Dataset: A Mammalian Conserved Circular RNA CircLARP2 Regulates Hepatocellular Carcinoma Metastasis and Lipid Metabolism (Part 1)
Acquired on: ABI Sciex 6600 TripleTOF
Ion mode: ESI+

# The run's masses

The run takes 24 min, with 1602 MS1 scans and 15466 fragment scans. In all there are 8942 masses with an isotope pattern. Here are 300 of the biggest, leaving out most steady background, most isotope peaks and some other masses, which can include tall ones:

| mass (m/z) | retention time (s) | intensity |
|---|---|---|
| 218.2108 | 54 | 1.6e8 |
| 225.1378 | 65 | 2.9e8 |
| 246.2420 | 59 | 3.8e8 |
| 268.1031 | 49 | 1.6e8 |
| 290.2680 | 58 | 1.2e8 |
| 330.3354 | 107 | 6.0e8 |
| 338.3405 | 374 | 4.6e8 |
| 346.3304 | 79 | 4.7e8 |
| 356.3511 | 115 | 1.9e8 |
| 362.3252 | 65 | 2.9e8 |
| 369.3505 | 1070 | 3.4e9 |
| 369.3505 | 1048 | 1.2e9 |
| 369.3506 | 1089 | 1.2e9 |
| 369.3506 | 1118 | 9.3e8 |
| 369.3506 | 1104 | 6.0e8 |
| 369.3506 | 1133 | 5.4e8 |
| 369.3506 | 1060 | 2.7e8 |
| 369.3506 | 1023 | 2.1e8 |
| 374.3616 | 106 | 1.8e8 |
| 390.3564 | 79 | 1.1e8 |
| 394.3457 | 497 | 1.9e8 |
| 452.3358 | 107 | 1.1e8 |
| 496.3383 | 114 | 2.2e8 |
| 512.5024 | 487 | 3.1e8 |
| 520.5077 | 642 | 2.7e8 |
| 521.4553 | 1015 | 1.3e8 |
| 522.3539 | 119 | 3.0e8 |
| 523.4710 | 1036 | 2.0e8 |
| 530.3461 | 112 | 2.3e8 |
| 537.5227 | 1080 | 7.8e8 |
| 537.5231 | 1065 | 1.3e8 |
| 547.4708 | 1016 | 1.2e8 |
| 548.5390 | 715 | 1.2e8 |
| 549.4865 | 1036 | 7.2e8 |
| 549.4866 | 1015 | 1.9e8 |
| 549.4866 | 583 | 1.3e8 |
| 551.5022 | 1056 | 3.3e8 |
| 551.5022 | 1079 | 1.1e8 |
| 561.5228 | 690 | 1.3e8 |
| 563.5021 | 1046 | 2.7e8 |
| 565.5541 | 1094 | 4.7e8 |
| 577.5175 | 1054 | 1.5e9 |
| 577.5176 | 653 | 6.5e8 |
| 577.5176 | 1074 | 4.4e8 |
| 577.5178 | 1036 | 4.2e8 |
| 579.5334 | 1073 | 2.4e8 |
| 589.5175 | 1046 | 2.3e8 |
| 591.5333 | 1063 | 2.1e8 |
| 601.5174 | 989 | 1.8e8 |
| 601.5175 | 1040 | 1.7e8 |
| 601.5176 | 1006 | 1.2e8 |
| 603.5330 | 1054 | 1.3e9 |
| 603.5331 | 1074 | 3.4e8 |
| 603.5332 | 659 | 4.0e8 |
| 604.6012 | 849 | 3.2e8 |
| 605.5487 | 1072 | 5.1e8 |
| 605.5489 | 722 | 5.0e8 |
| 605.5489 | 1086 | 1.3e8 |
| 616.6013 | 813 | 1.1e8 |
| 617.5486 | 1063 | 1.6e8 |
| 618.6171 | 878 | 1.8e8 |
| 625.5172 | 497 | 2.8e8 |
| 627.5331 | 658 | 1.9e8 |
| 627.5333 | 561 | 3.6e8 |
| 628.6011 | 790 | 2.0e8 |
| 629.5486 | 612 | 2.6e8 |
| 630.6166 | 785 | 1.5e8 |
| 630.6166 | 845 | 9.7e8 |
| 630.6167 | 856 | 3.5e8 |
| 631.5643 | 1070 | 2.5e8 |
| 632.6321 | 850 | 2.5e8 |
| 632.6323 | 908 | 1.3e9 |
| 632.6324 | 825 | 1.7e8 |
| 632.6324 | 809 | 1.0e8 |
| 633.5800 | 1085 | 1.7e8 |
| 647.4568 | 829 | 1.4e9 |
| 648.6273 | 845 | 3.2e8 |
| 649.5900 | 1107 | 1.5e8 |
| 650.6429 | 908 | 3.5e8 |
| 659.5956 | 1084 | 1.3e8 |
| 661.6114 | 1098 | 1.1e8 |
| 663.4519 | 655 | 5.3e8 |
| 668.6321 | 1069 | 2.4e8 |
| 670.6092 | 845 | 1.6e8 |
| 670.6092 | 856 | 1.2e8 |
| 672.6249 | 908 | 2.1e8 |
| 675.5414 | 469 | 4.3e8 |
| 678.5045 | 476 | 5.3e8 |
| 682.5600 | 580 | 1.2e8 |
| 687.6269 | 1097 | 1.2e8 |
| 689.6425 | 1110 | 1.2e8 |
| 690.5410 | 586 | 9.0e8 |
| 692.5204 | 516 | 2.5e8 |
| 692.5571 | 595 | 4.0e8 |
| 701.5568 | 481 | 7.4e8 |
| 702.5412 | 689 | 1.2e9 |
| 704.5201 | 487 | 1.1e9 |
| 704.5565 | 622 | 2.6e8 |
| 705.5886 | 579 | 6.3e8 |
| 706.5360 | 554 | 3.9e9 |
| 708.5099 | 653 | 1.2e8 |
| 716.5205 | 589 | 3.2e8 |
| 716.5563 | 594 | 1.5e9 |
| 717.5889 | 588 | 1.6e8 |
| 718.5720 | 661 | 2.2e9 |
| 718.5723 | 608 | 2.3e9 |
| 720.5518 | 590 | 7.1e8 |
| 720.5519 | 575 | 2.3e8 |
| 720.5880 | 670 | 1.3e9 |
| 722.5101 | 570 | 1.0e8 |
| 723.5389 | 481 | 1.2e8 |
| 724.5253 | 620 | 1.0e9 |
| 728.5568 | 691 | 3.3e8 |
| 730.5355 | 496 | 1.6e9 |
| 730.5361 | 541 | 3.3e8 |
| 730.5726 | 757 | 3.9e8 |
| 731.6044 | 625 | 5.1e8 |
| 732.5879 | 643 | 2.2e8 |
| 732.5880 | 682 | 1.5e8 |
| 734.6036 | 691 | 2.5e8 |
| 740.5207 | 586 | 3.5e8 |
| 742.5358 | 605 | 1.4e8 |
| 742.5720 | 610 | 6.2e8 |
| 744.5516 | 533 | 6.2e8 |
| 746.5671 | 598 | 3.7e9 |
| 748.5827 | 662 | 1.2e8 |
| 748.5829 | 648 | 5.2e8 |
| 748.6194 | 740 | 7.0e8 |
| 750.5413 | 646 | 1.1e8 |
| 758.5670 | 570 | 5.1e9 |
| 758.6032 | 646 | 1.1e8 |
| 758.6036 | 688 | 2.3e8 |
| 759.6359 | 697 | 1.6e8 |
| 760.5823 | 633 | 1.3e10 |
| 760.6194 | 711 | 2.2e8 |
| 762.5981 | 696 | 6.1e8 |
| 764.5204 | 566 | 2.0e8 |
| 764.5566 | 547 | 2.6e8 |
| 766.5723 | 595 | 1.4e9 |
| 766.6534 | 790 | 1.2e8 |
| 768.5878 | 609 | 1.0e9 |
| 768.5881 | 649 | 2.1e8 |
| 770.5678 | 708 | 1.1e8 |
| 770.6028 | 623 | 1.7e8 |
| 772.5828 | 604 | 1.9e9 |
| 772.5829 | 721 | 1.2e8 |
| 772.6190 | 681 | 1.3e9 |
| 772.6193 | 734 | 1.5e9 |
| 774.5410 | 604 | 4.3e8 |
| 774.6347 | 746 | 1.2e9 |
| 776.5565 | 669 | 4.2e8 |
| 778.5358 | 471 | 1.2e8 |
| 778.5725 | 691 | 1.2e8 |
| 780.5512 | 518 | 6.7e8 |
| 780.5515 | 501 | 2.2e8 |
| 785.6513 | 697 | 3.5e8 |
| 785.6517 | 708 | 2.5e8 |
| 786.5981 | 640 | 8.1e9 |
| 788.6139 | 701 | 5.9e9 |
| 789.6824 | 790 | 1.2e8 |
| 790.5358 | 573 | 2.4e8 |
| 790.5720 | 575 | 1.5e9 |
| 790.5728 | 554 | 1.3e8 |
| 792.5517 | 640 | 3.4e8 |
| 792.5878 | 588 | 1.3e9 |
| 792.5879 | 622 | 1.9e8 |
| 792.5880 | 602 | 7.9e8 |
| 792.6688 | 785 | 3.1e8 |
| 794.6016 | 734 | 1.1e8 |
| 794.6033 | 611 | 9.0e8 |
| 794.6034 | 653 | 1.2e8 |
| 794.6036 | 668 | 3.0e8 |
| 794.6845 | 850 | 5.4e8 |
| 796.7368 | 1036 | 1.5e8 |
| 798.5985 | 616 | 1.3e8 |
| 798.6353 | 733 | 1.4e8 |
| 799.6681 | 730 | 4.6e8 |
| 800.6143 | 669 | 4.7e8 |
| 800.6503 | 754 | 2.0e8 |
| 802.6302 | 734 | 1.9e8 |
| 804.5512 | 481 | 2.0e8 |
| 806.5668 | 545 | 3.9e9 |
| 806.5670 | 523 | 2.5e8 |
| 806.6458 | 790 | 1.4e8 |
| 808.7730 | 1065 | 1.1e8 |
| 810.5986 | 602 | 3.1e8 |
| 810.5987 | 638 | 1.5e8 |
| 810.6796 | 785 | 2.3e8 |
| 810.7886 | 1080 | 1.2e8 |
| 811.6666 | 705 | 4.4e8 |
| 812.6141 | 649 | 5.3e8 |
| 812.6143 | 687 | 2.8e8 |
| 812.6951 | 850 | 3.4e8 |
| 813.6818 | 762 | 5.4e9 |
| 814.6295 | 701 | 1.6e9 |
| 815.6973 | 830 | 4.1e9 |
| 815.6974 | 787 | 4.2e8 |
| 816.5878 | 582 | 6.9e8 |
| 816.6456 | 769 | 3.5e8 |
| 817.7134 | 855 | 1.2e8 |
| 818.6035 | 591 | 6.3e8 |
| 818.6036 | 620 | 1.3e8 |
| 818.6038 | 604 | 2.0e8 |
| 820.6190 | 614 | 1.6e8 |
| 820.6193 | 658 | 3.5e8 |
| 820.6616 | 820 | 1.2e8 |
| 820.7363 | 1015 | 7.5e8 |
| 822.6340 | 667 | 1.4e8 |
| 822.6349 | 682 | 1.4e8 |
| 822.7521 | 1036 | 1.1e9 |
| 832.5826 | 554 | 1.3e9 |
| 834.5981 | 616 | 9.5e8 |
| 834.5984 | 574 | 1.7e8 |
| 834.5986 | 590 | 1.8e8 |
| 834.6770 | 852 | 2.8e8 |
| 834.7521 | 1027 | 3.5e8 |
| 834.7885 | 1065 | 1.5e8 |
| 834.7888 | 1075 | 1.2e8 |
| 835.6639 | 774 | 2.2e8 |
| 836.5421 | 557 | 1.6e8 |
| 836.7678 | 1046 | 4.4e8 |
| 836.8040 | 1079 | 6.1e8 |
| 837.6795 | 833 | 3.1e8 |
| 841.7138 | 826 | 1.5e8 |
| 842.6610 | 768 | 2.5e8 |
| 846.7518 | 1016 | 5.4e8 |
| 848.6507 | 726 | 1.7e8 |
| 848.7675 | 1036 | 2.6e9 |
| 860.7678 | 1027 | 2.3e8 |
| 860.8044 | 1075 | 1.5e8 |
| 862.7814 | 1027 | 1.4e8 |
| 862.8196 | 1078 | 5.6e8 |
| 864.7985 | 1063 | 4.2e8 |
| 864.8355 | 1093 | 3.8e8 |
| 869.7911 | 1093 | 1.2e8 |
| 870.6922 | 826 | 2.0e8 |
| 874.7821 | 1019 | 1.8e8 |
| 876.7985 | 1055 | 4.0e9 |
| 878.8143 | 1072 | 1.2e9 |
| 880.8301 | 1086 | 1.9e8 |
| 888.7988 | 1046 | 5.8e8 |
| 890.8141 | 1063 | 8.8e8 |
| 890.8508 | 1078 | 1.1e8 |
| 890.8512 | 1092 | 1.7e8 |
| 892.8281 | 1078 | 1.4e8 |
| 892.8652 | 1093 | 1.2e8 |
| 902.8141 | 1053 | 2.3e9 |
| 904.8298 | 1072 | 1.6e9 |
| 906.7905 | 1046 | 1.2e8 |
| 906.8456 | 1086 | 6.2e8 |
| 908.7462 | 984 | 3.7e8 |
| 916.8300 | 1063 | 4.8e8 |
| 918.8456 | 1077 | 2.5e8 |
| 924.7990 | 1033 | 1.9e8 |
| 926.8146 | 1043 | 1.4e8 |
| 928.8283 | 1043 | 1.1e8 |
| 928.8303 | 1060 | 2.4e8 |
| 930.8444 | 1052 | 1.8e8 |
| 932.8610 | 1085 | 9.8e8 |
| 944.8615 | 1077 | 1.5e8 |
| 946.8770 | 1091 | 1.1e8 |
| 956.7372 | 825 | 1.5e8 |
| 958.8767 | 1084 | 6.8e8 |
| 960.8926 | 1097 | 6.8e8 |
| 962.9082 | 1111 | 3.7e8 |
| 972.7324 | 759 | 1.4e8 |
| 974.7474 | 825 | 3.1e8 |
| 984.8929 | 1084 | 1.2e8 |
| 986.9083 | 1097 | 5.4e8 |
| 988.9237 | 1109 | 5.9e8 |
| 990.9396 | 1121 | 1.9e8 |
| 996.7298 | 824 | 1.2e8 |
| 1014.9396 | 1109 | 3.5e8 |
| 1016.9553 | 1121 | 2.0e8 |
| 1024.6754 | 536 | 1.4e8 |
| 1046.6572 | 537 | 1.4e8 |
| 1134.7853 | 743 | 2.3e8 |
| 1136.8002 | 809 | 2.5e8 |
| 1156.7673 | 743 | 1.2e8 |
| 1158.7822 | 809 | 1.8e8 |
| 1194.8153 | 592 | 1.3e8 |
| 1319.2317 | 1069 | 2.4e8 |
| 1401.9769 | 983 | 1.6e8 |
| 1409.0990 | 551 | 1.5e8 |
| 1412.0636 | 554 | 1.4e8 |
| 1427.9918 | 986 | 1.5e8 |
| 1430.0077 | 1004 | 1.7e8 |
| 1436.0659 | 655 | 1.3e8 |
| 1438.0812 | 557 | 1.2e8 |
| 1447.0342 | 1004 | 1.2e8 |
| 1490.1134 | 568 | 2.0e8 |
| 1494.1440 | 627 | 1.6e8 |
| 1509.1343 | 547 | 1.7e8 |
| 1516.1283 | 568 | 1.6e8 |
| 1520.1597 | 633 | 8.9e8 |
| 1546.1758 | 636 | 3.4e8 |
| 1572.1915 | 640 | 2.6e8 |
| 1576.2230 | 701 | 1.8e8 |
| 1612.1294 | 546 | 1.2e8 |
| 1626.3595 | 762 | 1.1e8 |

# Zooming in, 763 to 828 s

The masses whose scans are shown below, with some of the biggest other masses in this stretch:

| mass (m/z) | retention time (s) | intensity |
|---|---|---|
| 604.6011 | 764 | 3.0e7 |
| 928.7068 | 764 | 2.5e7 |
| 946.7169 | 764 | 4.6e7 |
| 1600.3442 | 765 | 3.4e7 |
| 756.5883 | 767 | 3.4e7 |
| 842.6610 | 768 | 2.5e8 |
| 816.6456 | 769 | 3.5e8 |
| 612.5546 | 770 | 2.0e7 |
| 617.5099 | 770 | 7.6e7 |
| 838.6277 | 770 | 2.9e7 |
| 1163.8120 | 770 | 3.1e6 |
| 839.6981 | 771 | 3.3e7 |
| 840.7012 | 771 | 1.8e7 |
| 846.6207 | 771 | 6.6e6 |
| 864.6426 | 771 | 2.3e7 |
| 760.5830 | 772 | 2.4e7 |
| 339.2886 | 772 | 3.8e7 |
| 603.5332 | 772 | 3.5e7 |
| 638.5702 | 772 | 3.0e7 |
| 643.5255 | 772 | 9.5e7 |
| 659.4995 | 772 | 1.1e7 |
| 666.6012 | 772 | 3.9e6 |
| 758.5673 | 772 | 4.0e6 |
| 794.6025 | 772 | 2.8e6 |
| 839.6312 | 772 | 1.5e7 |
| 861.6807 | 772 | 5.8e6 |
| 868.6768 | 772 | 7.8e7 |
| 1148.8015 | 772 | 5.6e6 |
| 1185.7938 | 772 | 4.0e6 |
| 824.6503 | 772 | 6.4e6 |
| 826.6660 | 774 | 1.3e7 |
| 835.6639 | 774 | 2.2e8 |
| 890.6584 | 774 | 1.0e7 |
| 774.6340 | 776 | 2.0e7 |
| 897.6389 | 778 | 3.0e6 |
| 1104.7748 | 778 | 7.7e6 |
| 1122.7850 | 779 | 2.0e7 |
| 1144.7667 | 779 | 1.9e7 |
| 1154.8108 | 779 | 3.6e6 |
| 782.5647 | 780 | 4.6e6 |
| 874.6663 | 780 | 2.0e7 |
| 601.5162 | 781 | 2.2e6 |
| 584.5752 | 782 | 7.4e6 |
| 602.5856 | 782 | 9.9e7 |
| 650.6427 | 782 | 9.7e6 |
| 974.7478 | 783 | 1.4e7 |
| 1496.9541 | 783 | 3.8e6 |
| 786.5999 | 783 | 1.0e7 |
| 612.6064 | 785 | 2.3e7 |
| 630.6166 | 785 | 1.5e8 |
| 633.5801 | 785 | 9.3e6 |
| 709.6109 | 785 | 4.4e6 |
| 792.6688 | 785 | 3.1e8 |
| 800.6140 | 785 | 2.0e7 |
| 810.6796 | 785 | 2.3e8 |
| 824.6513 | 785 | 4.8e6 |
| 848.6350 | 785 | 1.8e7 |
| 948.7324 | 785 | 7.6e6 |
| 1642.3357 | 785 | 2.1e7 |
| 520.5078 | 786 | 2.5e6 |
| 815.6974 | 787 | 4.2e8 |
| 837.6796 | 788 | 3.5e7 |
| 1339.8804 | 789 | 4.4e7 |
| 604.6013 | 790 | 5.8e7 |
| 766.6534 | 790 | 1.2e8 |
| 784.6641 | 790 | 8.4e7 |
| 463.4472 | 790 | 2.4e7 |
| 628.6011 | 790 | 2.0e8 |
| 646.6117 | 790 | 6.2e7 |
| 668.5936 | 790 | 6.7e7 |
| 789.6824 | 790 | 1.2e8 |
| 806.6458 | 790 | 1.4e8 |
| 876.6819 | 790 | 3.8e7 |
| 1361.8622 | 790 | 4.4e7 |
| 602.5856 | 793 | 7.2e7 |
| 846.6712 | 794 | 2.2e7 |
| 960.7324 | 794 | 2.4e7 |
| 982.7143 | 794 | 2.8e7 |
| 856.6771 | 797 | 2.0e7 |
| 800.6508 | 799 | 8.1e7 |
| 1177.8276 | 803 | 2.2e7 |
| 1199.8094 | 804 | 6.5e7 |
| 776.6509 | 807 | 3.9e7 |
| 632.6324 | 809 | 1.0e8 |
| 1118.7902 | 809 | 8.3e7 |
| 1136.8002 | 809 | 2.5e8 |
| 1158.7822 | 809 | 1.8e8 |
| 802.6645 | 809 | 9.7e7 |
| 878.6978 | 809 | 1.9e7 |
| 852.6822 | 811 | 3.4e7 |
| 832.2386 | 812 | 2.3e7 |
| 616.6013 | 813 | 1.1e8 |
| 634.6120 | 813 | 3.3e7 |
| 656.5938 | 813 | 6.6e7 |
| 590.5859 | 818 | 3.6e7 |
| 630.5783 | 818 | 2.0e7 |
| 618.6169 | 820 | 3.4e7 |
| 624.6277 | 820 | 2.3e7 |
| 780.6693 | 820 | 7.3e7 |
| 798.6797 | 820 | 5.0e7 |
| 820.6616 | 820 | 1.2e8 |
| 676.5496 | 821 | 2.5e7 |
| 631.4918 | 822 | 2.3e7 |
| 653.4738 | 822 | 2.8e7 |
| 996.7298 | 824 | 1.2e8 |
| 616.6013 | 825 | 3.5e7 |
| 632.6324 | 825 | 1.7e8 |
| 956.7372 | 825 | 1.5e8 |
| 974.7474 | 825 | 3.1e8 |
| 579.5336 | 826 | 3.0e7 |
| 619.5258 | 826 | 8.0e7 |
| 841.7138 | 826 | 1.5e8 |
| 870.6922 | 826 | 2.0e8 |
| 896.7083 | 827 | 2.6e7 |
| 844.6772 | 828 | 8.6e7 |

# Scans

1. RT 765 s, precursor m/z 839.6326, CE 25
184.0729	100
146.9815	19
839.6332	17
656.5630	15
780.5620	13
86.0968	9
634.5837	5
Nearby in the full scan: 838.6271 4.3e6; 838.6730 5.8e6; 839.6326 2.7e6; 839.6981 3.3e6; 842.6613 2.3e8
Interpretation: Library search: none. No confident formula. Fragments with one fitting formula: 86.0968 C5H12N+. The spectrum may be mixed.

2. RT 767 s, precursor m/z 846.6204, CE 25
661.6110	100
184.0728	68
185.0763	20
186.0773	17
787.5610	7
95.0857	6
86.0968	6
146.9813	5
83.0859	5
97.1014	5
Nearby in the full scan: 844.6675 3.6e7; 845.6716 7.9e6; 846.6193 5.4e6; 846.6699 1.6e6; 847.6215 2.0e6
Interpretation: Best ion formula, uncertain: C46H89NO10P+.

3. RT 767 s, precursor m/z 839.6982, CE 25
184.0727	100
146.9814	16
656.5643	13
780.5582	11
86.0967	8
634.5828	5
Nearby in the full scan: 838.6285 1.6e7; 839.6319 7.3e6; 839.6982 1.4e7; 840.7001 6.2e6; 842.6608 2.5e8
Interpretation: C49H96N2O6P+; most likely C49H95N2O6P as [M+H]+. No structure assigned. Confidence 0.82.
Peak assignments: 184.0727 C5H15NO4P+ | 86.0967 C5H12N+

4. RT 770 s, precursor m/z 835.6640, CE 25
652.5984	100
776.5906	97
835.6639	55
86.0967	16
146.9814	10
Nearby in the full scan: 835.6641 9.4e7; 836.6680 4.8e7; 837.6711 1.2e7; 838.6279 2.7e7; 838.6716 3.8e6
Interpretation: Lipid SM 42:2;O2 (C47H93N2O6P, [M+Na]+); chains and positions are not fixed. Confidence 0.96.
Peak assignments: 835.6639 precursor | 652.5984 C42H79NNaO2+ | 146.9814 C2H5NaO4P+ | 86.0967 C5H12N+

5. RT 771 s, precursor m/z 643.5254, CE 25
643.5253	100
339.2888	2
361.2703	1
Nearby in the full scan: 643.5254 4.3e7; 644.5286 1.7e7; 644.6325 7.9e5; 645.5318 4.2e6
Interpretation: C39H72NaO5+; most likely C39H72O5 as [M+Na]+. No structure assigned. Confidence 0.98. Likely class: Glycerolipids.
Peak assignments: 643.5253 precursor | 339.2888 C21H39O3+

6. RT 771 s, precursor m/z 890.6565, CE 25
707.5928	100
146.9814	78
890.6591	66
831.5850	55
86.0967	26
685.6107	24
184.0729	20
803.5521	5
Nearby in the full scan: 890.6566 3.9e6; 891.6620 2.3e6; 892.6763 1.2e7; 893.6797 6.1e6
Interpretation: C50H94NNaO8P+; most likely C50H94NO8P as [M+Na]+. No structure assigned. Confidence 0.97.
Peak assignments: 890.6591 precursor | 707.5928 C45H80NaO4+ | 685.6107 C43H82NaO4+ | 146.9814 C2H5NaO4P+ | 86.0967 C5H12N+

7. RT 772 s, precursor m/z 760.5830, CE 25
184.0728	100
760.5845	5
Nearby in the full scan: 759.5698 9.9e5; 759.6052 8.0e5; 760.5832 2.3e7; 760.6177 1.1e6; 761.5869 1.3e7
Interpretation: C42H83NO8P+; most likely C42H82NO8P as [M+H]+. No structure assigned. Confidence 0.94.
Peak assignments: 760.5845 precursor | 184.0728 C5H15NO4P+

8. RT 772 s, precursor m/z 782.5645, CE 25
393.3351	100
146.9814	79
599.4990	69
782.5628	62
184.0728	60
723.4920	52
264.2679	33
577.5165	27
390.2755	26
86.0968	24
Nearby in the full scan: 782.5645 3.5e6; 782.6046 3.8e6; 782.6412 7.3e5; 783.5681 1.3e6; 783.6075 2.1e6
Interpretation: A weak lead: PC 34:1, C42H82NO8P, [M+Na]+. Confidence 0.59. The spectrum may be mixed.
Peak assignments: 782.5628 precursor | 723.4920 C39H73NaO8P+ | 577.5165 C35H70NaO4+ | 393.3351 C23H46NaO3+ | 390.2755 C18H42NNaO4P+ | 264.2679 C18H34N+ | 146.9814 C2H5NaO4P+ | 86.0968 C5H12N+

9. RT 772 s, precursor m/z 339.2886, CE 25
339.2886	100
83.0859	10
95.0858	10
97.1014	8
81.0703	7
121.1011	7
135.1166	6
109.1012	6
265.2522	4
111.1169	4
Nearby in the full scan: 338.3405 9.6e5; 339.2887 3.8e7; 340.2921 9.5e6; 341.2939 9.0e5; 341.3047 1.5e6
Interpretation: Elutes with scan 5, which has this ion among its fragments, so it may be a piece formed before the scan. Without that clue: Ion formula C21H39O3+; adduct and structure open. Possibly formed in the source. Confidence 1.00.
Peak assignments: 339.2886 precursor | 265.2522 C18H33O+ | 135.1166 C10H15+ | 121.1011 C9H13+ | 111.1169 C8H15+ | 109.1012 C8H13+ | 97.1014 C7H13+ | 95.0858 C7H11+ | 83.0859 C6H11+ | 81.0703 C6H9+

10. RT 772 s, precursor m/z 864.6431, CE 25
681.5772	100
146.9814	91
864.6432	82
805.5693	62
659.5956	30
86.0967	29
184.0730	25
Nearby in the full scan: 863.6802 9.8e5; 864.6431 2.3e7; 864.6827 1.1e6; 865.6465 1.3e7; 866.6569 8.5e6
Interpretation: Best ion formula, uncertain: C48H92NNaO8P+. Confidence 0.87.
Peak assignments: 864.6432 precursor | 146.9814 C2H5NaO4P+ | 86.0967 C5H12N+

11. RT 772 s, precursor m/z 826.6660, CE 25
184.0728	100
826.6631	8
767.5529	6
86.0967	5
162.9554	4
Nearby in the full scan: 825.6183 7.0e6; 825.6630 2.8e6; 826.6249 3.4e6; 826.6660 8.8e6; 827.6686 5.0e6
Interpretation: ether phosphatidylcholine; PC O-40:3; C48H92NO7P; [M+H]+.
Peak assignments: 826.6631 precursor | 184.0728 C5H15NO4P+ | 86.0967 C5H12N+

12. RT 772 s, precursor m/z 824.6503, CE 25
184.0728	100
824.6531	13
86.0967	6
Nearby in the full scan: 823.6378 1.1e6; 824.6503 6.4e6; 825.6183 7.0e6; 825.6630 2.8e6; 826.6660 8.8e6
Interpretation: Lipid PC O-40:4 (C48H90NO7P, [M+H]+); chains and positions are not fixed. Confidence 0.93.
Peak assignments: 824.6531 precursor | 184.0728 C5H15NO4P+ | 86.0967 C5H12N+

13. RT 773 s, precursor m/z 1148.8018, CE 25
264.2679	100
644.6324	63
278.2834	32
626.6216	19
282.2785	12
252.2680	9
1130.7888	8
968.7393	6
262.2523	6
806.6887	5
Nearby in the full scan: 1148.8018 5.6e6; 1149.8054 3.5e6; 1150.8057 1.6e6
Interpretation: C61H114NO18+; most likely C61H113NO18 as [M+H]+. No structure assigned. Confidence 0.89. Likely class: Sphingolipids.
Peak assignments: 968.7393 C55H102NO12+ | 806.6887 C49H92NO7+ | 644.6324 C43H82NO2+ | 282.2785 C18H36NO+ | 278.2834 C19H36N+ | 264.2679 C18H34N+ | 262.2523 C18H32N+ | 252.2680 C17H34N+
Ranked candidates for C61H113NO18 [M+H]+: CCCCCCCCCCC=CCCCCCCCCCCCCC(=O)NC(COC1OC(CO)C(OC2OC(CO)C(OC3OC(CO)C(O)C(O)C3O)C(O)C2O)C(O)C1O)C(O)C=CCCCCCCCCCCCCC (in silico) 9% | CCCCCCCCC=CCCCCCCCCCCCCCC(=O)NC(COC1OC(CO)C(OC2OC(CO)C(OC3OC(CO)C(O)C(O)C3O)C(O)C2O)C(O)C1O)C(O)C=CCCCCCCCCCCCCCC (in silico) 3% | not listed 88%

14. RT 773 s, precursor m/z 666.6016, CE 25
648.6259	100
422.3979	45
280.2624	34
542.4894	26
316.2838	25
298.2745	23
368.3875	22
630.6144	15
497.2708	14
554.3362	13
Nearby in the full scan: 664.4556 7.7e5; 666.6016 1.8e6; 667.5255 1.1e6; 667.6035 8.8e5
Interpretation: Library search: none. No confident formula.

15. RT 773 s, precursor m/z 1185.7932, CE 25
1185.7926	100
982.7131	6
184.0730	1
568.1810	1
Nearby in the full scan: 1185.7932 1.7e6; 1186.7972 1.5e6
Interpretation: [M+Na]+ of C61H114N2O18; a weak lead is GA2 d18:1/23:0, CCCCCCCCCCCCCC=CC(O)C(COC1OC(CO)C(OC2OC(CO)C(OC3OC(CO)C(O)C(O)C3NC(C)=O)C(O)C2O)C(O)C1O)NC(=O)CCCCCCCCCCCCCCCCCCCCCC or something close to it. Another ion of the same compound would help confirm this. Confidence 0.51.
Peak assignments: 1185.7926 precursor | 982.7131 C59H98O11+•

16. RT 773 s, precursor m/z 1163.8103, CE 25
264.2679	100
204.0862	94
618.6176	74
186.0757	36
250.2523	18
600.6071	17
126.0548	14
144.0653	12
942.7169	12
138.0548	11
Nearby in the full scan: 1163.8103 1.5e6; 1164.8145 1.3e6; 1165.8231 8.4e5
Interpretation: Comes out with scan 15, and the two masses fit one molecule, C61H114N2O18, as [M+Na]+ there and [M+H]+ here. [M+H]+ of C61H114N2O18; a weak lead is GA2 d18:1/23:0, CCCCCCCCCCCCCC=CC(O)C(COC1OC(CO)C(OC2OC(CO)C(OC3OC(CO)C(O)C(O)C3NC(C)=O)C(O)C2O)C(O)C1O)NC(=O)CCCCCCCCCCCCCCCCCCCCCC or something close to it. Confidence 0.52.
Peak assignments: 264.2679 C18H34N+ | 250.2523 C17H32N+ | 204.0862 C8H14NO5+ | 186.0757 C8H12NO4+ | 144.0653 C6H10NO3+ | 138.0548 C7H8NO2+ | 126.0548 C6H8NO2+
Ranked candidates for C61H114N2O18 [M+H]+: GA2 d18:1/23:0, CCCCCCCCCCCCCC=CC(O)C(COC1OC(CO)C(OC2OC(CO)C(OC3OC(CO)C(O)C(O)C3NC(C)=O)C(O)C2O)C(O)C1O)NC(=O)CCCCCCCCCCCCCCCCCCCCCC 36% | not listed 64%

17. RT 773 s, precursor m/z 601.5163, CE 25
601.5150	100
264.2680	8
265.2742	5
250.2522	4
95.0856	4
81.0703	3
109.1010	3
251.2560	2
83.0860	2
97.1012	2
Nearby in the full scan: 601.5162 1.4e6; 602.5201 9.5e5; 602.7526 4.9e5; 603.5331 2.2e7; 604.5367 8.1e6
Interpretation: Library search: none. No confident formula. Fragments with one fitting formula: 109.1010 C8H13+, 97.1012 C7H13+, 95.0856 C7H11+, 83.0860 C6H11+, 81.0703 C6H9+.

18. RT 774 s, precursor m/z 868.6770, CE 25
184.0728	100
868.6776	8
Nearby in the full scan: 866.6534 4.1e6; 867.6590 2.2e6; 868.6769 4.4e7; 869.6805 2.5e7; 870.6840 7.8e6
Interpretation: Comes out with scan 6, and the two masses fit one molecule, C50H94NO8P, as [M+Na]+ there and [M+H]+ here. Lipid PC 42:3 (C50H94NO8P, [M+H]+); chains and positions are not fixed. Confidence 0.93.
Peak assignments: 868.6776 precursor | 184.0728 C5H15NO4P+

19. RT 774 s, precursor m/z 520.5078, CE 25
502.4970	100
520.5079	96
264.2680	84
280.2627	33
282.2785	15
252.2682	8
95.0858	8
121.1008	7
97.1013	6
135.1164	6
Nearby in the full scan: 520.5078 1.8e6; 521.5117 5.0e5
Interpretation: [M+H-H2O]+ of Cer 18:1;O2/16:0, C34H67NO3 (rule-based lipid annotation).
Peak assignments: 520.5079 precursor | 502.4970 C34H64NO+ | 282.2785 C18H36NO+ | 280.2627 C18H34NO+ | 264.2680 C18H34N+ | 252.2682 C17H34N+ | 135.1164 C10H15+ | 121.1008 C9H13+ | 97.1013 C7H13+ | 95.0858 C7H11+

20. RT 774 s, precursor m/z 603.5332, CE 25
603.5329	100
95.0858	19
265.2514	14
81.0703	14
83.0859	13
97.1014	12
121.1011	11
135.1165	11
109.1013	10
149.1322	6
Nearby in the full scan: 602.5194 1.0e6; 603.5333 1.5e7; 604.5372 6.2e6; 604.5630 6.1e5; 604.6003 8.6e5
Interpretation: C39H71O4+; most likely C39H72O5 as [M+H-H2O]+. No structure assigned. Confidence 0.94.
Peak assignments: 603.5329 precursor | 149.1322 C11H17+ | 135.1165 C10H15+ | 121.1011 C9H13+ | 109.1013 C8H13+ | 97.1014 C7H13+ | 95.0858 C7H11+ | 83.0859 C6H11+ | 81.0703 C6H9+

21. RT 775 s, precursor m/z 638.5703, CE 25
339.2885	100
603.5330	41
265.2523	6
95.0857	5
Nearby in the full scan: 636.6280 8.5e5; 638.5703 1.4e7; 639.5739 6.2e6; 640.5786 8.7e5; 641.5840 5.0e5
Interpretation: Elutes with scan 5, and together they fit one molecule, C39H72O5, as [M+Na]+ there and [M+NH4]+ here. diacylglycerol; DG 18:1_18:1; C39H72O5; [M+NH4]+.
Peak assignments: 603.5330 C39H71O4+ | 339.2885 C21H39O3+ | 265.2523 C18H33O+ | 95.0857 C7H11+

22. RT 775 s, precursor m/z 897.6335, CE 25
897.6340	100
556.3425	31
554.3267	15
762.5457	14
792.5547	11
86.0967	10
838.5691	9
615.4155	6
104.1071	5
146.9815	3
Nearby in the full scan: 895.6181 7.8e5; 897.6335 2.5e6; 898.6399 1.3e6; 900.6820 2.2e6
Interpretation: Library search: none. No confident formula. Fragments with one fitting formula: 104.1071 C5H14NO+, 86.0967 C5H12N+. Commonly read as 104.1071 (choline), though other structures fit.

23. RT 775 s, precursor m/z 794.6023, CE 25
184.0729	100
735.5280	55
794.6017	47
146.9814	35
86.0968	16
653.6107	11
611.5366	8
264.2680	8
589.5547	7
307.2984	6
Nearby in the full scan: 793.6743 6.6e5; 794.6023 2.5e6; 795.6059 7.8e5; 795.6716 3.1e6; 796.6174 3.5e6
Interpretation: Ion formula C44H86NNaO7P+; adduct and structure open. Confidence 0.96. Likely class: Glycerophospholipids.
Peak assignments: 794.6017 precursor | 735.5280 C41H77NaO7P+ | 611.5366 C39H72NaO3+ | 264.2680 C18H34N+ | 146.9814 C2H5NaO4P+ | 86.0968 C5H12N+

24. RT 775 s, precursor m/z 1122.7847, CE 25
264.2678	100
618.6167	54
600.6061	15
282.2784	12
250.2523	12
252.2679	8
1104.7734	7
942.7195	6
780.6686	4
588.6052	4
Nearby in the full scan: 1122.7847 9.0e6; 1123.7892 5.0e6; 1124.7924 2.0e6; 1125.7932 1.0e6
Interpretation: C59H112NO18+; most likely C59H111NO18 as [M+H]+. No structure assigned. Confidence 0.99.
Peak assignments: 618.6167 C41H80NO2+ | 282.2784 C18H36NO+ | 264.2678 C18H34N+ | 252.2679 C17H34N+ | 250.2523 C17H32N+
Ranked candidates for C59H111NO18 [M+H]+: CCCCCCCCCCCCCC=CC(O)C(COC1OC(CO)C(OC2OC(CO)C(OC3OC(CO)C(O)C(O)C3O)C(O)C2O)C(O)C1O)NC(=O)CCCCCCCCCCCCCCCCCCCCCC 12% | iGb3Cer d18:1/23:0, CCCCCCCCCCCCCC=CC(O)C(COC1OC(CO)C(OC2OC(CO)C(O)C(OC3OC(CO)C(O)C(O)C3O)C2O)C(O)C1O)NC(=O)CCCCCCCCCCCCCCCCCCCCCC 10% | CCCCCCCCCCCCCC=CC(O)C(COC1OC(COC2OC(CO)C(OC3OC(CO)C(O)C(O)C3O)C(O)C2O)C(O)C(O)C1O)NC(=O)CCCCCCCCCCCCCCCCCCCCCC (in silico) 9% | CCCCCCCCCCCCCCC=CC(O)C(COC1OC(COC2OC(CO)C(OC3OC(CO)C(O)C(O)C3O)C(O)C2O)C(O)C(O)C1O)NC(=O)CCCCCCCCCCCCCCCCCCCCC 3% | not listed 66%

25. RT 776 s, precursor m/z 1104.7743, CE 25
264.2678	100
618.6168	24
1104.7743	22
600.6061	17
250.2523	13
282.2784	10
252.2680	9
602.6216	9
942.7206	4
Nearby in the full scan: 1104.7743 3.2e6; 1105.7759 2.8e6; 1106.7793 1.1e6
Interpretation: Appears at about the same time as scan 24, and the two masses fit one molecule, C59H111NO18, as [M+H]+ there and [M+H-H2O]+ here. The ion is then C59H110NO17+.
Peak assignments: 1104.7743 precursor | 618.6168 C41H80NO2+ | 282.2784 C18H36NO+ | 264.2678 C18H34N+ | 252.2680 C17H34N+ | 250.2523 C17H32N+
Ranked candidates for C59H111NO18 [M+H-H2O]+: CCCCCCCCCCCCCC=CC(O)C(COC1OC(CO)C(OC2OC(CO)C(OC3OC(CO)C(O)C(O)C3O)C(O)C2O)C(O)C1O)NC(=O)CCCCCCCCCCCCCCCCCCCCCC 12% | iGb3Cer d18:1/23:0, CCCCCCCCCCCCCC=CC(O)C(COC1OC(CO)C(OC2OC(CO)C(O)C(OC3OC(CO)C(O)C(O)C3O)C2O)C(O)C1O)NC(=O)CCCCCCCCCCCCCCCCCCCCCC 7% | not listed 81%

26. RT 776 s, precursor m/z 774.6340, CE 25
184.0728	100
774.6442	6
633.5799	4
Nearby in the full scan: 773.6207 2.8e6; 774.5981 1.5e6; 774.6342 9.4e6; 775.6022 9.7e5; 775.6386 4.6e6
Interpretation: [M+H]+ of PC O-36:1, C44H88NO7P (rule-based lipid annotation).
Peak assignments: 774.6442 precursor | 633.5799 C41H77O4+ | 184.0728 C5H15NO4P+

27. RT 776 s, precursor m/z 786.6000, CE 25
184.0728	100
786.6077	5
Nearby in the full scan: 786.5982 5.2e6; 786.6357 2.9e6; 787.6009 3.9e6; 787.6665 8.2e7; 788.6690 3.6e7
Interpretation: Ion formula C44H85NO8P+; adduct and structure open. Confidence 1.00.
Peak assignments: 786.6077 precursor | 184.0728 C5H15NO4P+

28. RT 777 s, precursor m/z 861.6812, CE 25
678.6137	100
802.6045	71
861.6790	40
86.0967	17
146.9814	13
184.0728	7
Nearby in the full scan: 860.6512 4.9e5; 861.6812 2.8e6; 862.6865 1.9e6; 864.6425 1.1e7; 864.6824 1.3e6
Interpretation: Comes out with scan 3, and together they fit one molecule, C49H95N2O6P, as [M+H]+ there and [M+Na]+ here. So this ion is probably C49H95N2NaO6P+.

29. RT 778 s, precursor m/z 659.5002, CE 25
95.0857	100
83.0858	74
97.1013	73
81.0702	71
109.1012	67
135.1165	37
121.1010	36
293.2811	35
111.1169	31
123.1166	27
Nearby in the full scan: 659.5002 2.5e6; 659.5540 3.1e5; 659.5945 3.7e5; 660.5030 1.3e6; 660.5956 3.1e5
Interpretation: Appears at about the same time as scan 21, and the two masses fit one molecule, C39H72O5, as [M+NH4]+ there and [M+K]+ here. That would make the ion C39H72KO5+.
Peak assignments: 135.1165 C10H15+ | 123.1166 C9H15+ | 121.1010 C9H13+ | 111.1169 C8H15+ | 109.1012 C8H13+ | 97.1013 C7H13+ | 95.0857 C7H11+ | 83.0858 C6H11+ | 81.0702 C6H9+

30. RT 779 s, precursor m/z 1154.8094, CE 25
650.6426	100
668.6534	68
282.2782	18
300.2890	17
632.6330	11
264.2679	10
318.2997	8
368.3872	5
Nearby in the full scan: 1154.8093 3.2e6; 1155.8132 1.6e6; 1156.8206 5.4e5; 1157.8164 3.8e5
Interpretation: Best ion formula, uncertain: C60H116NO19+.

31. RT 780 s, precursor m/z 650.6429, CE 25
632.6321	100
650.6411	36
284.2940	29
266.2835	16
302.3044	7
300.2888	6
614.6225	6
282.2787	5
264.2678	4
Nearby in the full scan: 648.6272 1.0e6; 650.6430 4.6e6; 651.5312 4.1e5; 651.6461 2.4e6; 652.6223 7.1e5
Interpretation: Ion formula C42H84NO3+; adduct and structure open.

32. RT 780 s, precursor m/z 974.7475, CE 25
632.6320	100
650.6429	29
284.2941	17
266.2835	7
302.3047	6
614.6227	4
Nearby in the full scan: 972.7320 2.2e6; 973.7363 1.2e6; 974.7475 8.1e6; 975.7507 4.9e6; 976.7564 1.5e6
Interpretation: Ion formula C54H104NO13+; adduct and structure open.

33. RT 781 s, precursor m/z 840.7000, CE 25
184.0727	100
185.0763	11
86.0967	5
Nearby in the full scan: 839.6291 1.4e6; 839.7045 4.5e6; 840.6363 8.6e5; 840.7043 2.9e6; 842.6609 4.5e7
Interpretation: Likely the lipid SM 44:3;O2 (C49H95N2O6P, [M+H]+). What was isolated is the M+1 isotope of that ion. Confidence 0.79.

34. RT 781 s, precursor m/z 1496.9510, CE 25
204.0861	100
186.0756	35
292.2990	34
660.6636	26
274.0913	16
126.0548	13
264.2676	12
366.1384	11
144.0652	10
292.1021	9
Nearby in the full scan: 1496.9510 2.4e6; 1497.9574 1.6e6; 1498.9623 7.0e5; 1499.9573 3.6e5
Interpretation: [M+H]+ of C75H137N3O26; a weak lead is GM2 d20:1/24:0, CCCCCCCCCCCCCCCC=CC(O)C(COC1OC(CO)C(OC2OC(CO)C(OC3OC(CO)C(O)C(O)C3NC(C)=O)C(OC3(C(=O)O)CC(O)C(NC(C)=O)C(C(O)C(O)CO)O3)C2O)C(O)C1O)NC(=O)CCCCCCCCCCCCCCCCCCCCCCC or something close to it. Confidence 0.52.
Peak assignments: 292.1021 C11H18NO8+ | 274.0913 C11H16NO7+ | 204.0861 C8H14NO5+ | 186.0756 C8H12NO4+ | 144.0652 C6H10NO3+ | 126.0548 C6H8NO2+
Ranked candidates for C75H137N3O26 [M+H]+: GM2 d20:1/24:0, CCCCCCCCCCCCCCCC=CC(O)C(COC1OC(CO)C(OC2OC(CO)C(OC3OC(CO)C(O)C(O)C3NC(C)=O)C(OC3(C(=O)O)CC(O)C(NC(C)=O)C(C(O)C(O)CO)O3)C2O)C(O)C1O)NC(=O)CCCCCCCCCCCCCCCCCCCCCCC 40% | GM2 d18:1/26:0, CCCCCCCCCCCCCC=CC(O)C(COC1OC(CO)C(OC2OC(CO)C(OC3OC(CO)C(O)C(O)C3NC(C)=O)C(OC3(C(=O)O)CC(O)C(NC(C)=O)C(C(O)C(O)CO)O3)C2O)C(O)C1O)NC(=O)CCCCCCCCCCCCCCCCCCCCCCCCC 10% | not listed 50%

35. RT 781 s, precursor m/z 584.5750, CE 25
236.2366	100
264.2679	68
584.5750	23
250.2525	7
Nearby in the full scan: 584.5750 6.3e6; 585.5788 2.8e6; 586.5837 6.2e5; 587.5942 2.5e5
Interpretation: A weak lead: Cer 40:2;O2, C40H77NO3, [M+H-2H2O]+. Confidence 0.56.
Peak assignments: 584.5750 precursor | 264.2679 C18H34N+ | 250.2525 C17H32N+ | 236.2366 C16H30N+

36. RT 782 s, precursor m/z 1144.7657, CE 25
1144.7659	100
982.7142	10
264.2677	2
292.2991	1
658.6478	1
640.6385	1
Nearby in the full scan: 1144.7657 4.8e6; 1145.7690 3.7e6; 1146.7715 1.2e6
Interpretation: Appears at about the same time as scan 24, and together they fit one molecule, C59H111NO18, as [M+H]+ there and [M+Na]+ here. So this ion is probably C59H111NNaO18+.
Peak assignments: 1144.7659 precursor | 982.7142 C53H101NNaO13+ | 292.2991 C20H38N+ | 264.2677 C18H34N+
Ranked candidates for C59H111NO18 [M+Na]+: CCCCCCCCCCCCCC=CC(O)C(COC1OC(CO)C(OC2OC(CO)C(OC3OC(CO)C(O)C(O)C3O)C(O)C2O)C(O)C1O)NC(=O)CCCCCCCCCCCCCCCCCCCCCC 12% | CCCCCCCCCCCCCCC=CC(O)C(COC1OC(COC2OC(CO)C(OC3OC(CO)C(O)C(O)C3O)C(O)C2O)C(O)C(O)C1O)NC(=O)CCCCCCCCCCCCCCCCCCCCC 11% | CCCCCCCCCCCCCCCC=CC(O)C(COC1OC(CO)C(OC2OC(CO)C(OC3OC(CO)C(O)C(O)C3O)C(O)C2O)C(O)C1O)NC(=O)CCCCCCCCCCCCCCCCCCCC 4% | CCCCCCCCCCCCCCCCCCCCCC(=O)NC(COC1OC(COC2OC(COC3OC(CO)C(O)C(O)C3O)C(O)C(O)C2O)C(O)C(O)C1O)C(O)C=CCCCCCCCCCCCC(C)C 3% | not listed 70%

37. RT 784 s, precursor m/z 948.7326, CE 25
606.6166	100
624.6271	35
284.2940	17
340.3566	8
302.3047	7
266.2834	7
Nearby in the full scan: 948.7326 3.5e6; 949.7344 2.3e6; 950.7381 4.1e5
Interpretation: A weak lead: Hex2Cer 40:0;O2, C52H101NO13, [M+H]+. Confidence 0.56.
Peak assignments: 606.6166 C40H80NO2+ | 340.3566 C22H46NO+ | 302.3047 C18H40NO2+ | 284.2940 C18H38NO+ | 266.2834 C18H36N+

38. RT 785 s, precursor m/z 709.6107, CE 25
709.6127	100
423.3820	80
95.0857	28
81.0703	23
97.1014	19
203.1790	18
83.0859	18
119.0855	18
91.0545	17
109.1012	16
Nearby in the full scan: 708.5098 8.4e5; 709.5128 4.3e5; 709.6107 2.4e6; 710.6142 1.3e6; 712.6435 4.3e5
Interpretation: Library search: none. No confident formula. Fragments with one fitting formula: 119.0855 C9H11+, 109.1012 C8H13+, 97.1014 C7H13+, 95.0857 C7H11+, 91.0545 C7H7+, 83.0859 C6H11+, 81.0703 C6H9+. Commonly read as 91.0545 (benzyl or tropylium), though other structures fit.

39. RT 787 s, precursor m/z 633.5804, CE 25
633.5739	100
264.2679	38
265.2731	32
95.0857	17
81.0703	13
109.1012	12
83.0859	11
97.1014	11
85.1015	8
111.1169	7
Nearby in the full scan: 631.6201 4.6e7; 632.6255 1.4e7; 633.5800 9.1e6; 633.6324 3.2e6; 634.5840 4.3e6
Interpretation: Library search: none. No confident formula. Fragments with one fitting formula: 111.1169 C8H15+, 109.1012 C8H13+, 97.1014 C7H13+, 95.0857 C7H11+, 85.1015 C6H13+, 83.0859 C6H11+, 81.0703 C6H9+.

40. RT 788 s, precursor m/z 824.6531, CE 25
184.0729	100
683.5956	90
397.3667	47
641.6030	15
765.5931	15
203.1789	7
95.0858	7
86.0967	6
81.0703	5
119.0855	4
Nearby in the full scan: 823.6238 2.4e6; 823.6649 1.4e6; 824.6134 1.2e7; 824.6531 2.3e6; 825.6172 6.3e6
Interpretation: C48H91NO7P+; most likely C48H90NO7P as [M+H]+. No structure assigned. Confidence 0.77. The spectrum may be mixed.
Peak assignments: 683.5956 C45H79O4+ | 641.6030 C47H77+ | 397.3667 C25H49O3+ | 203.1789 C15H23+ | 184.0729 C5H15NO4P+ | 119.0855 C9H11+ | 95.0858 C7H11+ | 86.0967 C5H12N+ | 81.0703 C6H9+

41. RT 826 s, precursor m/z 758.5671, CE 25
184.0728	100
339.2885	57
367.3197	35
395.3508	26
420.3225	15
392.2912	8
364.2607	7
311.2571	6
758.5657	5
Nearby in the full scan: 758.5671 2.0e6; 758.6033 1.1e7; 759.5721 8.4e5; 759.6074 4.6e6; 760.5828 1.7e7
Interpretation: Best ion formula, uncertain: C42H81NO8P+.
Peak assignments: 758.5657 precursor | 420.3225 C26H44O4+• | 395.3508 C25H47O3+ | 367.3197 C23H43O3+ | 364.2607 C18H39NO4P+ | 339.2885 C21H39O3+ | 184.0728 C5H15NO4P+

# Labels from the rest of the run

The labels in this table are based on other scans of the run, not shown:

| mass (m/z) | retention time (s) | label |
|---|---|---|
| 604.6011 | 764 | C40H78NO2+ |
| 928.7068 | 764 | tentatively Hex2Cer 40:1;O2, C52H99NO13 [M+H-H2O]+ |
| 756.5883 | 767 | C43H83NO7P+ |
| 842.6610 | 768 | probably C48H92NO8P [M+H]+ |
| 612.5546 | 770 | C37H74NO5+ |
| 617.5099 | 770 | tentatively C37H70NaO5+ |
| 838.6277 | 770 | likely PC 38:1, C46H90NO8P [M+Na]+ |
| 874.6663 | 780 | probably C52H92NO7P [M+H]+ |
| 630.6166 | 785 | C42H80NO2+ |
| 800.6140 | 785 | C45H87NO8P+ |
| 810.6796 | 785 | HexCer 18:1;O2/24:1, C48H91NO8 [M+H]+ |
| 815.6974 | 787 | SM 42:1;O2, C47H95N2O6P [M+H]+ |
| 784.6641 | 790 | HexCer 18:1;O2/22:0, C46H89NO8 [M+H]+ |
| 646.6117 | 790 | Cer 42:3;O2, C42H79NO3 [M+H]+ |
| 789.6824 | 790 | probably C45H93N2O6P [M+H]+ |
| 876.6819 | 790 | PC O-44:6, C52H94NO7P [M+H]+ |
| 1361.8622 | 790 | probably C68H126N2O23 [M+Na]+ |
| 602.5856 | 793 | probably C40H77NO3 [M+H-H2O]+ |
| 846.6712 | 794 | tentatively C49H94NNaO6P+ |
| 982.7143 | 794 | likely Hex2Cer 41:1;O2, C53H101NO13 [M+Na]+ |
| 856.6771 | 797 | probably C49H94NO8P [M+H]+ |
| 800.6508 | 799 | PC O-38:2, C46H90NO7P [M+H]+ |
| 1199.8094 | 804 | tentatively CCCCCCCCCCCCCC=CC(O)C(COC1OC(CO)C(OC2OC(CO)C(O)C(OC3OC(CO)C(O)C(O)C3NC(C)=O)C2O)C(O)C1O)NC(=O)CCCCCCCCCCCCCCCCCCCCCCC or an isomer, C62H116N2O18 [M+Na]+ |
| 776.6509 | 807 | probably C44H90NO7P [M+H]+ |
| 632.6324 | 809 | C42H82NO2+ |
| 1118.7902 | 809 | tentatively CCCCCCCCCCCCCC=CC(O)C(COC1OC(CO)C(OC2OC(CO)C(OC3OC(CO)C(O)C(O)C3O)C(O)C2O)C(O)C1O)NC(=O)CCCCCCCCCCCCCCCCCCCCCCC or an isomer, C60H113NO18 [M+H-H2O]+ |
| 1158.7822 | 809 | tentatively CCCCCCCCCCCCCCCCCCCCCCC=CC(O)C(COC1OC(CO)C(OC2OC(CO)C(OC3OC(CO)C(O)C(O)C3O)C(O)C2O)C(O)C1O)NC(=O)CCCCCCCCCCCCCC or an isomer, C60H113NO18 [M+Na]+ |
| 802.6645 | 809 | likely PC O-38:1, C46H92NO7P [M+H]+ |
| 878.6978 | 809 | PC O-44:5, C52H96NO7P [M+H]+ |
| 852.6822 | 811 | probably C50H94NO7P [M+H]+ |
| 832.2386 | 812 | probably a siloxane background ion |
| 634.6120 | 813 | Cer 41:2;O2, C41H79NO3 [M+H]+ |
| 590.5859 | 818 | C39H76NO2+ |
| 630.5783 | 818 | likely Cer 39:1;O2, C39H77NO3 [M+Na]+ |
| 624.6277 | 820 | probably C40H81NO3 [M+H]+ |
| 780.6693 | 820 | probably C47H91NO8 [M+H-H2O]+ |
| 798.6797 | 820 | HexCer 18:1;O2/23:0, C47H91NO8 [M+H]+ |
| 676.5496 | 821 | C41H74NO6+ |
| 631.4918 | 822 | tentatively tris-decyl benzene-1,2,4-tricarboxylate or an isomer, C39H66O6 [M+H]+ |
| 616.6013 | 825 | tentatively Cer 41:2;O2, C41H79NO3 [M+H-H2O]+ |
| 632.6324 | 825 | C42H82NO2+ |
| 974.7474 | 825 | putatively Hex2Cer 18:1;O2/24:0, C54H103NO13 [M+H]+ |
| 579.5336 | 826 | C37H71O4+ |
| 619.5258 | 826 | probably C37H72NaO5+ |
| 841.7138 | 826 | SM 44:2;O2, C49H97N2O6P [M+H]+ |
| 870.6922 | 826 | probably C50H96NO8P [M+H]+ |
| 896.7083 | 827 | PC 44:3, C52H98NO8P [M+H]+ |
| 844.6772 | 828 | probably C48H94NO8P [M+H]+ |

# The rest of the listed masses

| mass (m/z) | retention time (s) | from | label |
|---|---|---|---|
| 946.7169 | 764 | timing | probably [M+H]+ of the molecule that gives 928.7068 (tentatively Hex2Cer 40:1;O2) |
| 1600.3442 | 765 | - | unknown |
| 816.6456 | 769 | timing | probably [M+H]+ of the molecule that gives 838.6277 (likely PC 38:1) |
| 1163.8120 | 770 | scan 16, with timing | probably [M+H]+ of the molecule that gives 1185.7938 (tentatively GA2 d18:1/23:0 or an isomer) |
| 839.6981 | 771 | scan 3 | probably C49H95N2O6P [M+H]+ |
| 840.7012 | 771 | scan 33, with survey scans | probably an isotope peak of 839.6981 |
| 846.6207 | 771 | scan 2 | tentatively C46H89NO10P+ |
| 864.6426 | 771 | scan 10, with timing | probably [M+Na]+ of the molecule that gives 842.6610 (C48H92NO8P) |
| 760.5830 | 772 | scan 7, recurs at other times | probably C42H82NO8P [M+H]+ (perhaps background, or a peak's tail) |
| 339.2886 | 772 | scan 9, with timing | C21H39O3+, probably an in-source fragment of the molecule that gives 638.5702 (DG 18:1_18:1) |
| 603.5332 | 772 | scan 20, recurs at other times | probably C39H72O5 [M+H-H2O]+ (perhaps background, or a peak's tail) |
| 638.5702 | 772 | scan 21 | DG 18:1_18:1, C39H72O5 [M+NH4]+ |
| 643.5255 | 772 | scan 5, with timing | probably [M+Na]+ of the molecule that gives 638.5702 (DG 18:1_18:1) |
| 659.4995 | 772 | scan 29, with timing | probably [M+K]+ of the molecule that gives 638.5702 (DG 18:1_18:1) |
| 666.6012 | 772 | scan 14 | unknown |
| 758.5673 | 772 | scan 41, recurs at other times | tentatively C42H81NO8P+ (perhaps background, or a peak's tail) |
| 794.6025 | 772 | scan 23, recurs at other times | C44H86NNaO7P+ (perhaps background, or a peak's tail) |
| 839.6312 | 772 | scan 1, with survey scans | probably an isotope peak of 838.6277 |
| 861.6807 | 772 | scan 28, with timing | probably [M+Na]+ of the molecule that gives 839.6981 (C49H95N2O6P) |
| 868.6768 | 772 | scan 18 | PC 42:3, C50H94NO8P [M+H]+ |
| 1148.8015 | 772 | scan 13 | probably C61H113NO18 [M+H]+ |
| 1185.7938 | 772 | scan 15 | tentatively GA2 d18:1/23:0 or an isomer, C61H114N2O18 [M+Na]+ |
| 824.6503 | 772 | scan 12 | PC O-40:4, C48H90NO7P [M+H]+ |
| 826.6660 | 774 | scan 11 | PC O-40:3, C48H92NO7P [M+H]+ |
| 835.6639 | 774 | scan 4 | SM 42:2;O2, C47H93N2O6P [M+Na]+ |
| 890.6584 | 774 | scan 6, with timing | probably [M+Na]+ of the molecule that gives 868.6768 (PC 42:3) |
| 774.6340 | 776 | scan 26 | PC O-36:1, C44H88NO7P [M+H]+ |
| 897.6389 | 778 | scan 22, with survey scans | probably an isotope peak of 896.6487 |
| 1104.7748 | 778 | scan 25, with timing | probably [M+H-H2O]+ of the molecule that gives 1122.7850 (C59H111NO18) |
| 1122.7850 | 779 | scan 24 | probably C59H111NO18 [M+H]+ |
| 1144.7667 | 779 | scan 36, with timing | probably [M+Na]+ of the molecule that gives 1122.7850 (C59H111NO18) |
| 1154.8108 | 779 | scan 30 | tentatively C60H116NO19+ |
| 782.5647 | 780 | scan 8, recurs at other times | tentatively PC 34:1, C42H82NO8P [M+Na]+ (the spectrum may be mixed) (perhaps background, or a peak's tail) |
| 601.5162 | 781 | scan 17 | unknown |
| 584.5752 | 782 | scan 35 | tentatively Cer 40:2;O2, C40H77NO3 [M+H-2H2O]+ |
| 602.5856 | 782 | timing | probably [M+H-H2O]+ of the molecule that gives 584.5752 (tentatively Cer 40:2;O2) |
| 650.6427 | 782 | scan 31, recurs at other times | probably C42H84NO3+ (perhaps background, or a peak's tail) |
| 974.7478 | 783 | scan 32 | probably C54H104NO13+ |
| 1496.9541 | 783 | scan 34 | tentatively GM2 d20:1/24:0 or an isomer, C75H137N3O26 [M+H]+ |
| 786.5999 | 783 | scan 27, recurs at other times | C44H85NO8P+ (perhaps background, or a peak's tail) |
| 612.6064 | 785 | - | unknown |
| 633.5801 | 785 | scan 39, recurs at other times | unknown (perhaps background, or a peak's tail) |
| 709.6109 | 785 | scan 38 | unknown |
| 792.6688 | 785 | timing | probably [M+H-H2O]+ of the molecule that gives 810.6796 (HexCer 18:1;O2/24:1) |
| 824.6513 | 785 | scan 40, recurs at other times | probably C48H90NO7P [M+H]+ (the spectrum may be mixed) (perhaps background, or a peak's tail) |
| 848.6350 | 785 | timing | probably [M+K]+ of the molecule that gives 810.6796 (HexCer 18:1;O2/24:1) |
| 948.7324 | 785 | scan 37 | tentatively Hex2Cer 40:0;O2, C52H101NO13 [M+H]+ |
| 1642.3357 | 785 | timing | probably [2M+Na]+ of the molecule that gives 810.6796 (HexCer 18:1;O2/24:1) |
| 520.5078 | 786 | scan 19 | Cer 18:1;O2/16:0, C34H67NO3 [M+H-H2O]+ |
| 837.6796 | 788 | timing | probably [M+Na]+ of the molecule that gives 815.6974 (SM 42:1;O2) |
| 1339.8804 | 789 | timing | probably [M+H]+ of the molecule that gives 1361.8622 (C68H126N2O23) |
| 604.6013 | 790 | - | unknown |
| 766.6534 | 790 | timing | probably [M+H-H2O]+ of the molecule that gives 784.6641 (HexCer 18:1;O2/22:0) |
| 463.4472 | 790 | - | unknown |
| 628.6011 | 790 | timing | probably [M+H-H2O]+ of the molecule that gives 646.6117 (Cer 42:3;O2) |
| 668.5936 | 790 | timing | probably [M+Na]+ of the molecule that gives 646.6117 (Cer 42:3;O2) |
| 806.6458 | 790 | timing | probably [M+Na]+ of the molecule that gives 784.6641 (HexCer 18:1;O2/22:0) |
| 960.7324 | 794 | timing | probably [M+H]+ of the molecule that gives 982.7143 (likely Hex2Cer 41:1;O2) |
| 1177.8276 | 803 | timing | probably [M+H]+ of the molecule that gives 1199.8094 (C62H116N2O18) |
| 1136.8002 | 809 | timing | probably [M+H]+ of the molecule that gives 1158.7822 (C60H113NO18) |
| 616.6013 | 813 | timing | probably [M+H-H2O]+ of the molecule that gives 634.6120 (Cer 41:2;O2) |
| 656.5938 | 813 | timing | probably [M+Na]+ of the molecule that gives 634.6120 (Cer 41:2;O2) |
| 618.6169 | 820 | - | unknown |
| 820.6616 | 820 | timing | probably [M+Na]+ of the molecule that gives 798.6797 (HexCer 18:1;O2/23:0) |
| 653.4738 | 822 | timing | probably [M+Na]+ of the molecule that gives 631.4918 (tentatively tris-decyl benzene-1,2,4-tricarboxylate or an isomer) |
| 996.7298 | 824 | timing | probably [M+Na]+ of the molecule that gives 974.7474 (putatively Hex2Cer 18:1;O2/24:0) |
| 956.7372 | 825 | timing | probably [M+H-H2O]+ of the molecule that gives 974.7474 (putatively Hex2Cer 18:1;O2/24:0) |

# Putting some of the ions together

- At 764 s, 2 masses probably come from one molecule, tentatively Hex2Cer 40:1;O2 (C52H99NO13): 928.7068 [M+H-H2O]+ and 946.7169 [M+H]+.
- At 768 s, 2 masses probably come from one molecule, C48H92NO8P: 842.6610 [M+H]+ and 864.6426 [M+Na]+.
- At 770 s, 2 masses probably come from one molecule, likely PC 38:1 (C46H90NO8P): 838.6277 [M+Na]+ and 816.6456 [M+H]+.
- At 771 s, 2 masses probably come from one molecule, C49H95N2O6P: 839.6981 [M+H]+ and 861.6807 [M+Na]+.
- At 772 s, 2 masses probably come from one molecule, PC 42:3 (C50H94NO8P): 868.6768 [M+H]+ and 890.6584 [M+Na]+.
- At 772 s, 4 masses probably come from one molecule, DG 18:1_18:1 (C39H72O5): 638.5702 [M+NH4]+, 643.5255 [M+Na]+, 659.4995 [M+K]+ and 339.2886 fragment.
- At 772 s, 2 masses probably come from one molecule, tentatively GA2 d18:1/23:0 or an isomer (C61H114N2O18): 1185.7938 [M+Na]+ and 1163.8120 [M+H]+.
- At 779 s, 3 masses probably come from one molecule, C59H111NO18: 1122.7850 [M+H]+, 1144.7667 [M+Na]+ and 1104.7748 [M+H-H2O]+.
- At 782 s, 2 masses probably come from one molecule, tentatively Cer 40:2;O2 (C40H77NO3): 584.5752 [M+H-2H2O]+ and 602.5856 [M+H-H2O]+.
- At 785 s, 4 masses probably come from one molecule, HexCer 18:1;O2/24:1 (C48H91NO8): 810.6796 [M+H]+, 848.6350 [M+K]+, 792.6688 [M+H-H2O]+ and 1642.3357 [2M+Na]+.
- At 787 s, 2 masses probably come from one molecule, SM 42:1;O2 (C47H95N2O6P): 815.6974 [M+H]+ and 837.6796 [M+Na]+.
- At 790 s, 3 masses probably come from one molecule, HexCer 18:1;O2/22:0 (C46H89NO8): 784.6641 [M+H]+, 806.6458 [M+Na]+ and 766.6534 [M+H-H2O]+.
- At 790 s, 3 masses probably come from one molecule, Cer 42:3;O2 (C42H79NO3): 646.6117 [M+H]+, 668.5936 [M+Na]+ and 628.6011 [M+H-H2O]+.
- At 790 s, 2 masses probably come from one molecule, C68H126N2O23: 1361.8622 [M+Na]+ and 1339.8804 [M+H]+.
- At 794 s, 2 masses probably come from one molecule, likely Hex2Cer 41:1;O2 (C53H101NO13): 982.7143 [M+Na]+ and 960.7324 [M+H]+.
- At 804 s, 2 masses probably come from one molecule, tentatively CCCCCCCCCCCCCC=CC(O)C(COC1OC(CO)C(OC2OC(CO)C(O)C(OC3OC(CO)C(O)C(O)C3NC(C)=O)C2O)C(O)C1O)NC(=O)CCCCCCCCCCCCCCCCCCCCCCC or an isomer (C62H116N2O18): 1199.8094 [M+Na]+ and 1177.8276 [M+H]+.
- At 809 s, 2 masses probably come from one molecule, tentatively CCCCCCCCCCCCCCCCCCCCCCC=CC(O)C(COC1OC(CO)C(OC2OC(CO)C(OC3OC(CO)C(O)C(O)C3O)C(O)C2O)C(O)C1O)NC(=O)CCCCCCCCCCCCCC or an isomer (C60H113NO18): 1158.7822 [M+Na]+ and 1136.8002 [M+H]+.
- At 813 s, 3 masses probably come from one molecule, Cer 41:2;O2 (C41H79NO3): 634.6120 [M+H]+, 656.5938 [M+Na]+ and 616.6013 [M+H-H2O]+.
- At 820 s, 2 masses probably come from one molecule, HexCer 18:1;O2/23:0 (C47H91NO8): 798.6797 [M+H]+ and 820.6616 [M+Na]+.
- At 822 s, 2 masses probably come from one molecule, tentatively tris-decyl benzene-1,2,4-tricarboxylate or an isomer (C39H66O6): 631.4918 [M+H]+ and 653.4738 [M+Na]+.
- At 825 s, 3 masses probably come from one molecule, putatively Hex2Cer 18:1;O2/24:0 (C54H103NO13): 974.7474 [M+H]+, 996.7298 [M+Na]+ and 956.7372 [M+H-H2O]+.